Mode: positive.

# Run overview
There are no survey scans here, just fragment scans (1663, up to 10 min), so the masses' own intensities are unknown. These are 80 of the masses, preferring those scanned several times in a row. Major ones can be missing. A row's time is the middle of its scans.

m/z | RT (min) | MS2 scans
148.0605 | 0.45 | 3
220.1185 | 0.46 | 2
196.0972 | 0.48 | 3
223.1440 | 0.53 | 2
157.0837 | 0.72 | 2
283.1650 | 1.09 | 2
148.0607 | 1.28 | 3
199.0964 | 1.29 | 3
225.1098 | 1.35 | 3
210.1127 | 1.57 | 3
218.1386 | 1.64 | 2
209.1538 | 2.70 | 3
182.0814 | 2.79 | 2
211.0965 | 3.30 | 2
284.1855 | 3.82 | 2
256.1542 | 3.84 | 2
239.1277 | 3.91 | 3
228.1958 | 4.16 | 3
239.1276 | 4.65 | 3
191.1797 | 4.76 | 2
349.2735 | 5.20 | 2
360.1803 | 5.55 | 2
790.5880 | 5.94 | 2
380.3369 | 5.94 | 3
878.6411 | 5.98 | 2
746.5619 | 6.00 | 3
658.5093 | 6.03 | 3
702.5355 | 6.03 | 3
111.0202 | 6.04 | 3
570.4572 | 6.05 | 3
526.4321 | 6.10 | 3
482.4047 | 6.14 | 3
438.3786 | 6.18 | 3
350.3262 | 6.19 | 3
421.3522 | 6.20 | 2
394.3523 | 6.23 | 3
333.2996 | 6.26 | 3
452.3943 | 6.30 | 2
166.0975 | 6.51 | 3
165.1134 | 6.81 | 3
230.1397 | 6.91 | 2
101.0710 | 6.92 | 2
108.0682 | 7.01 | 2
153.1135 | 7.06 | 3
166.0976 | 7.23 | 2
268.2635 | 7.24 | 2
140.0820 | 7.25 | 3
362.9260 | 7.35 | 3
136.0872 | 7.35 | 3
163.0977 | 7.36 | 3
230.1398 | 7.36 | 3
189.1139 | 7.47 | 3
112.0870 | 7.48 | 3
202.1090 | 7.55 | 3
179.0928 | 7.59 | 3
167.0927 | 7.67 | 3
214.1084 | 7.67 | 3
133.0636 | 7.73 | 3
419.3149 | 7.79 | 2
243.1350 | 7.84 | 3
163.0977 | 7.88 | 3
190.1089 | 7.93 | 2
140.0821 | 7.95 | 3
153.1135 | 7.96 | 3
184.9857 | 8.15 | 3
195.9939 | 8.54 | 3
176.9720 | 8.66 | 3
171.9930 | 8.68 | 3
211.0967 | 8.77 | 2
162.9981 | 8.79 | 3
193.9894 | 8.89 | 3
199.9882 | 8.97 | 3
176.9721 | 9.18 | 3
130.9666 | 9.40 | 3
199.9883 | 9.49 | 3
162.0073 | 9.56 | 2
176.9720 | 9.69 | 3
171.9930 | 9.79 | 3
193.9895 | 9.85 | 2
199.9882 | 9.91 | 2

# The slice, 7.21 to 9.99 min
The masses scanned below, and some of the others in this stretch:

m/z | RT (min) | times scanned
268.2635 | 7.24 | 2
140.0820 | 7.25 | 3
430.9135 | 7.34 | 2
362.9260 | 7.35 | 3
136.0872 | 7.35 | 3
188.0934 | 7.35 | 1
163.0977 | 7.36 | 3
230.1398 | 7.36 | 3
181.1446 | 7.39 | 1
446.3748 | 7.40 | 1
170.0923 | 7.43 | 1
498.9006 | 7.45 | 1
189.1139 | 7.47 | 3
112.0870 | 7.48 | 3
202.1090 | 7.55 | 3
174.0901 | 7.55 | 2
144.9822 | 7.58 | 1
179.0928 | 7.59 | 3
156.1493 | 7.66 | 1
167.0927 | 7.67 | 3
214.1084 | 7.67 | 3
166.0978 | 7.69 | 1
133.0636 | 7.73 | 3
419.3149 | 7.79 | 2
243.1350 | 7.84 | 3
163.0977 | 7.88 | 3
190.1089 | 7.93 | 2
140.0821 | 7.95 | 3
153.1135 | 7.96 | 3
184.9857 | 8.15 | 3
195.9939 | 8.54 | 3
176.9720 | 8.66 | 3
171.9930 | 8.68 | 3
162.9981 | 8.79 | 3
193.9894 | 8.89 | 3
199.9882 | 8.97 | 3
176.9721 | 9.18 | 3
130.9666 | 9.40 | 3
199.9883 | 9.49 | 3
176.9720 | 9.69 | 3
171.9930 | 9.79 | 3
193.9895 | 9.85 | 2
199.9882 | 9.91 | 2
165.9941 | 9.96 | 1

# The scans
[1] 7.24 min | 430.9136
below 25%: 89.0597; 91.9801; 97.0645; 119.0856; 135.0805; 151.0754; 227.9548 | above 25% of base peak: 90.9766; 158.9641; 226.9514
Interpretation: Reads as salt cluster ion. Estimated probability 0.84.

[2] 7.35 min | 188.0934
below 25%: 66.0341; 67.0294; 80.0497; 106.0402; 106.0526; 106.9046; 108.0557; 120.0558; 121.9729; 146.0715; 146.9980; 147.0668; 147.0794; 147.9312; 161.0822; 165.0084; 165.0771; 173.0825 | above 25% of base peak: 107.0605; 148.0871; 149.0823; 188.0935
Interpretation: Ion formula probably C9H10N5+. This spectrum alone may not be enough to confirm it. Estimated probability 0.82.
Peak formulas, by exact mass: 188.0935 C9H10N5+ precursor; 161.0822 C8H9N4+ (loss of HCN); 149.0823 C7H9N4+ (loss of C2HN); 148.0871 C8H10N3+ (loss of CN2); 147.0794 C8H9N3+•; 147.0668 C7H7N4+ (loss of C2H3N); 146.0715 C8H8N3+ (loss of CH2N2); 120.0558 C6H6N3+ (loss of C3H4N2); 108.0557 C5H6N3+ (loss of C4H4N2); 107.0605 C6H7N2+ (loss of C3H3N3); 106.0526 C6H6N2+•; 106.0402 C5H4N3+ (loss of C4H6N2); 80.0497 C5H6N+; 67.0294 C3H3N2+; 66.0341 C4H4N+

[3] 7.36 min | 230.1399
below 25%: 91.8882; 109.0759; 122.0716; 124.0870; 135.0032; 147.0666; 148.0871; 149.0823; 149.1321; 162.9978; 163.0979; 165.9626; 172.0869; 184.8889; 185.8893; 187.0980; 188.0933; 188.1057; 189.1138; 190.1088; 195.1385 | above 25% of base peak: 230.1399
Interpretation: Ion formula probably C12H16N5+. This scan alone may not settle the call. Estimated probability 0.79.
Peak formulas, by exact mass: 230.1399 C12H16N5+ precursor; 190.1088 C9H12N5+ (loss of C3H4); 189.1138 C10H13N4+ (loss of C2H3N); 188.1057 C10H12N4+•; 188.0933 C9H10N5+ (loss of C3H6); 187.0980 C10H11N4+ (loss of C2H5N); 172.0869 C10H10N3+ (loss of C2H6N2); 163.0979 C8H11N4+ (loss of C4H5N); 149.0823 C7H9N4+ (loss of C5H7N); 148.0871 C8H10N3+ (loss of C4H6N2); 147.0666 C7H7N4+ (loss of C5H9N); 124.0870 C6H10N3+; 122.0716 C6H8N3+; 109.0759 C6H9N2+

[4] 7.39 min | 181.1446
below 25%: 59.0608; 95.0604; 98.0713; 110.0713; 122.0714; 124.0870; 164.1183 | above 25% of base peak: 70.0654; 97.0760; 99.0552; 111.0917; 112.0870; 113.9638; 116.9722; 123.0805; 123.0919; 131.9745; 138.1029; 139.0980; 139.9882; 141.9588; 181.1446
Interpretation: Composition C9H17N4+; not identified further. This scan alone may not settle the call. Estimated probability 0.96.
Peak formulas, by exact mass: 181.1446 C9H17N4+ precursor; 164.1183 C9H14N3+ (loss of NH3); 139.0980 C6H11N4+ (loss of C3H6); 138.1029 C7H12N3+ (loss of C2H5N); 124.0870 C6H10N3+ (loss of C3H7N); 123.0919 C7H11N2+ (loss of C2H6N2); 122.0714 C6H8N3+ (loss of C3H9N); 112.0870 C5H10N3+ (loss of C4H7N); 111.0917 C6H11N2+ (loss of C3H6N2); 110.0713 C5H8N3+ (loss of C4H9N); 98.0713 C4H8N3+ (loss of C5H9N); 97.0760 C5H9N2+ (loss of C4H8N2); 95.0604 C5H7N2+ (loss of C4H10N2); 70.0654 C4H8N+; 59.0608 C2H7N2+

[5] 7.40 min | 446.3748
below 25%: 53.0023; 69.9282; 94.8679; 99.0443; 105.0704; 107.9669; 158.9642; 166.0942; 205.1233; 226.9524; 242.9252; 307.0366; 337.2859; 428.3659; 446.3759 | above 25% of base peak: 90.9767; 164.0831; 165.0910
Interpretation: By mass alone: 105.0704 C8H9+, 99.0443 C5H7O2+. Formula candidates: C27H48N3O2+ 0.31.

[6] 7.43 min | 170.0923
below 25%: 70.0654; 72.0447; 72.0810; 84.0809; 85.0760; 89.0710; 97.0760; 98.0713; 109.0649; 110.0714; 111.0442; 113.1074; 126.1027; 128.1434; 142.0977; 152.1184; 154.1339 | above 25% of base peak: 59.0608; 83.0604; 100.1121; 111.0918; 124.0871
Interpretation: C7H12N3O2+; most likely C7H11N3O2 as [M+H]+. No structure assigned. Estimated probability 0.79.
Candidates, with the chance of each: 1-Methyl-L-histidine, Cn1cnc(CC(N)C(=O)O)c1 as [M+H]+: 0.06; 3-methylhistidine, C[n+]1c[nH]cc1CC(N)C(=O)O as [M+H]+: 0.06; 2-(1H-imidazol-5-ylmethylamino)propanoic acid, CC(NCc1cnc[nH]1)C(=O)O as [M+H]+: 0.04; none of these: 0.84
Peak formulas, by exact mass: 142.0977 C6H12N3O+ (loss of CO); 126.1027 C6H12N3+ (loss of CO2); 124.0871 C6H10N3+ (loss of CH2O2); 111.0918 C6H11N2+ (loss of CHNO2); 111.0442 C6H7O2+ (loss of CH5N3); 110.0714 C5H8N3+ (loss of C2H4O2); 98.0713 C4H8N3+ (loss of C3H4O2); 97.0760 C5H9N2+ (loss of C2H3NO2); 89.0710 C3H9N2O+ (loss of C4H3NO); 85.0760 C4H9N2+ (loss of C3H3NO2); 84.0809 C5H10N+ (loss of C2H2N2O2); 83.0604 C4H7N2+ (loss of C3H5NO2); 72.0810 C4H10N+ (loss of C3H2N2O2); 72.0447 C3H6NO+ (loss of C4H6N2O); 70.0654 C4H8N+; 59.0608 C2H7N2+

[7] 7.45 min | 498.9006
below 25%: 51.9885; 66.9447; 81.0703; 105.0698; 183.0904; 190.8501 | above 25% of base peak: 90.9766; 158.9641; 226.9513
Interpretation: Reads as salt cluster ion. Estimated probability 0.96.

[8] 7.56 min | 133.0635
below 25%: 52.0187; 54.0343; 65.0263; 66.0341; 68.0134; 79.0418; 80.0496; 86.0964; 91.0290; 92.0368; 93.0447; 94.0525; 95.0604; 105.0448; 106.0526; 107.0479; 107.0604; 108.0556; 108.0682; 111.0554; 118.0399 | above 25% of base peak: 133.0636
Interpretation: Neutral losses: HCN to 106.0526. By mass alone: 118.0399 C6H4N3+, 105.0448 C6H5N2+, 93.0447 C5H5N2+, 91.0290 C5H3N2+, 86.0964 C5H12N+, 66.0341 C4H4N+.

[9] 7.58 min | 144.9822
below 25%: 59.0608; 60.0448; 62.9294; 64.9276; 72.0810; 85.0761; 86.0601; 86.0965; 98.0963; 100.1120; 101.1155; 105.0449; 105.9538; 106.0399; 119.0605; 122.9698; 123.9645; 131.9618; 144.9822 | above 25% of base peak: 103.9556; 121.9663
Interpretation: Reads as inorganic or metal-containing ion. Estimated probability 0.80.

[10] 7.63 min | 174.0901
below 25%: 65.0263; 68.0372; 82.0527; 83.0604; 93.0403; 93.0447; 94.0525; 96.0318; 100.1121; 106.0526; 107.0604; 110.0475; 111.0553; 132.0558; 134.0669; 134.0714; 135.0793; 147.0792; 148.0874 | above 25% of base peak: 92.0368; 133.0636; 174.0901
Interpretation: Neutral losses: HCN to 147.0792. By mass alone: 134.0714 C7H8N3+, 132.0558 C7H6N3+.

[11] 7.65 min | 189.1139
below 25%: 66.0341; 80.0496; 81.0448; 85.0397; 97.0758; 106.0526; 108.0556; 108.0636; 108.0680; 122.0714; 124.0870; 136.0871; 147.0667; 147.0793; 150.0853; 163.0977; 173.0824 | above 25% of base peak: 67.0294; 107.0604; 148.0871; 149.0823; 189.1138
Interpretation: Ion formula probably C10H13N4+. Estimated probability 0.69.
Peak formulas, by exact mass: 189.1138 C10H13N4+ precursor; 173.0824 C9H9N4+ (loss of CH4); 149.0823 C7H9N4+ (loss of C3H4); 148.0871 C8H10N3+ (loss of C2H3N); 147.0667 C7H7N4+ (loss of C3H6); 124.0870 C6H10N3+ (loss of C4H3N); 122.0714 C6H8N3+ (loss of C4H5N); 108.0556 C5H6N3+ (loss of C5H7N); 107.0604 C6H7N2+ (loss of C4H6N2); 81.0448 C4H5N2+; 80.0496 C5H6N+; 67.0294 C3H3N2+; 66.0341 C4H4N+

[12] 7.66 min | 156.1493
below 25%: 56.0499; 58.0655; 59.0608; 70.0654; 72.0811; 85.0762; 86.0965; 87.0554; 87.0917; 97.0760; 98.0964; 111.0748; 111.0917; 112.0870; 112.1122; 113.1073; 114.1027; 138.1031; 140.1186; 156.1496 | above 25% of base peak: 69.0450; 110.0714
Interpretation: C8H18N3+; most likely C8H17N3 as [M+H]+. No structure assigned. Estimated probability 0.84.
Peak formulas, by exact mass: 156.1496 C8H18N3+ precursor; 140.1186 C7H14N3+ (loss of CH4); 114.1027 C5H12N3+ (loss of C3H6); 113.1073 C6H13N2+ (loss of C2H5N); 112.1122 C7H14N+ (loss of CH4N2); 112.0870 C5H10N3+ (loss of C3H8); 111.0917 C6H11N2+ (loss of C2H7N); 98.0964 C6H12N+ (loss of C2H6N2); 97.0760 C5H9N2+ (loss of C3H9N); 87.0917 C4H11N2+ (loss of C4H7N); 86.0965 C5H12N+ (loss of C3H6N2); 85.0762 C4H9N2+ (loss of C4H9N); 72.0811 C4H10N+ (loss of C4H8N2); 70.0654 C4H8N+ (loss of C4H10N2); 69.0450 C3H5N2+ (loss of C5H13N); 59.0608 C2H7N2+ (loss of C6H11N); 58.0655 C3H8N+ (loss of C5H10N2); 56.0499 C3H6N+

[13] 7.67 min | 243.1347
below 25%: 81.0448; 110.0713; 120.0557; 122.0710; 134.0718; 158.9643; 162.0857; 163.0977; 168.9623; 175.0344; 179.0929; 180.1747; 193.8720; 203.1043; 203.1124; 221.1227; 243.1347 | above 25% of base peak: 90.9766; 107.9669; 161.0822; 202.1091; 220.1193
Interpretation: Composition C12H15N6+; not identified further. This ion alone may not settle the call. Much of the strong signal is not assigned to this ion.

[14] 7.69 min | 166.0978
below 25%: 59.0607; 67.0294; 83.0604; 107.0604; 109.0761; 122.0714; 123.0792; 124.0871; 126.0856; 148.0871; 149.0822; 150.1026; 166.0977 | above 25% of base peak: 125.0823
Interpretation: Ion formula probably C8H12N3O+. This spectrum alone may not be enough to confirm it.

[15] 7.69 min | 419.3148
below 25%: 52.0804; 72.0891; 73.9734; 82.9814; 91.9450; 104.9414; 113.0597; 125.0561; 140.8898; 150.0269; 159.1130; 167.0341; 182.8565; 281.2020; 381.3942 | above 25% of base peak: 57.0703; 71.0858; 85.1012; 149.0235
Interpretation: Formula candidates: C26H43O4+ 0.69. The first would be C26H42O4 as [M+H]+. Under C26H43O4+: fragment formulas: 167.0341 C8H7O4+, 149.0235 C8H5O3+, 113.0597 C6H9O2+, 85.1012 C6H13+, 71.0858 C5H11+, 57.0703 C4H9+. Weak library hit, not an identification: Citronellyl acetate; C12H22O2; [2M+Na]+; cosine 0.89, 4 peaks.

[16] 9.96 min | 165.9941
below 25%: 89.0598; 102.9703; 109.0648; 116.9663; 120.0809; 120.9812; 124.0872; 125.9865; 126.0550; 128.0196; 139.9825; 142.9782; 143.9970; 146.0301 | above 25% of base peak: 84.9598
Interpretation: Reads as calcium adduct ion (CaC6H6O3+). Estimated probability 0.61.

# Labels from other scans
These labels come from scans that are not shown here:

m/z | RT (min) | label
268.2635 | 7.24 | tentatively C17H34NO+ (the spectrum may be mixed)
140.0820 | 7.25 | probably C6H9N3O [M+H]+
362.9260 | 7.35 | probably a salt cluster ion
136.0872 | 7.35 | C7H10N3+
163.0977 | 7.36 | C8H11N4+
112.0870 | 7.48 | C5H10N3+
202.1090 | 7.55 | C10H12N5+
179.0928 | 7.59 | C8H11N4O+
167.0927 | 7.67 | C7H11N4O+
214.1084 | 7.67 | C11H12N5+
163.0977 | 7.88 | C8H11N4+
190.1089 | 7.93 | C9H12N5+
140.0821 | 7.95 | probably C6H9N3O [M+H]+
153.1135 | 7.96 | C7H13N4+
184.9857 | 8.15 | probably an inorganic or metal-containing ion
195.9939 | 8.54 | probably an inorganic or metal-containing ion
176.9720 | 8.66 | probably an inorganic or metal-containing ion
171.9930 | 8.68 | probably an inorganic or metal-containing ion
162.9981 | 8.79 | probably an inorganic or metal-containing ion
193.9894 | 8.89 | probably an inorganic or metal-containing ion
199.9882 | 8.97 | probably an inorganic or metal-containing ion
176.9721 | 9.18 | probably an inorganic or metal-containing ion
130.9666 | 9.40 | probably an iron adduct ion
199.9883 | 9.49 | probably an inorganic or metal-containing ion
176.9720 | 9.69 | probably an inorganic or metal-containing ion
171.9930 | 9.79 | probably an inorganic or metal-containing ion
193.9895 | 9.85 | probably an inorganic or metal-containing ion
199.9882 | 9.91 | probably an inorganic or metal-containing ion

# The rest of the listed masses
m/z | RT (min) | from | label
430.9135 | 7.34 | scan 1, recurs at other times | probably a salt cluster ion (perhaps background, or a peak's tail)
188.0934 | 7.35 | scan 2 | tentatively C9H10N5+
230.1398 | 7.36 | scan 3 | tentatively C12H16N5+
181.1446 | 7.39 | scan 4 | probably C9H17N4+
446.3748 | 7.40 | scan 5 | unknown
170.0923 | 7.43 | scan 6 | probably C7H11N3O2 [M+H]+
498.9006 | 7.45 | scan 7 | probably a salt cluster ion
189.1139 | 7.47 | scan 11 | tentatively C10H13N4+
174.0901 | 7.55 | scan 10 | unknown
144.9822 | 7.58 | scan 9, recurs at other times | probably an inorganic or metal-containing ion (perhaps background, or a peak's tail)
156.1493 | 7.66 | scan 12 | probably C8H17N3 [M+H]+
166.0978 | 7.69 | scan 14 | tentatively C8H12N3O+
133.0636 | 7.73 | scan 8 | unknown
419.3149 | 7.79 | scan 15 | unknown
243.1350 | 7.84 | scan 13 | probably C12H15N6+ (the spectrum may be mixed)
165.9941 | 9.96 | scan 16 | probably a calcium adduct ion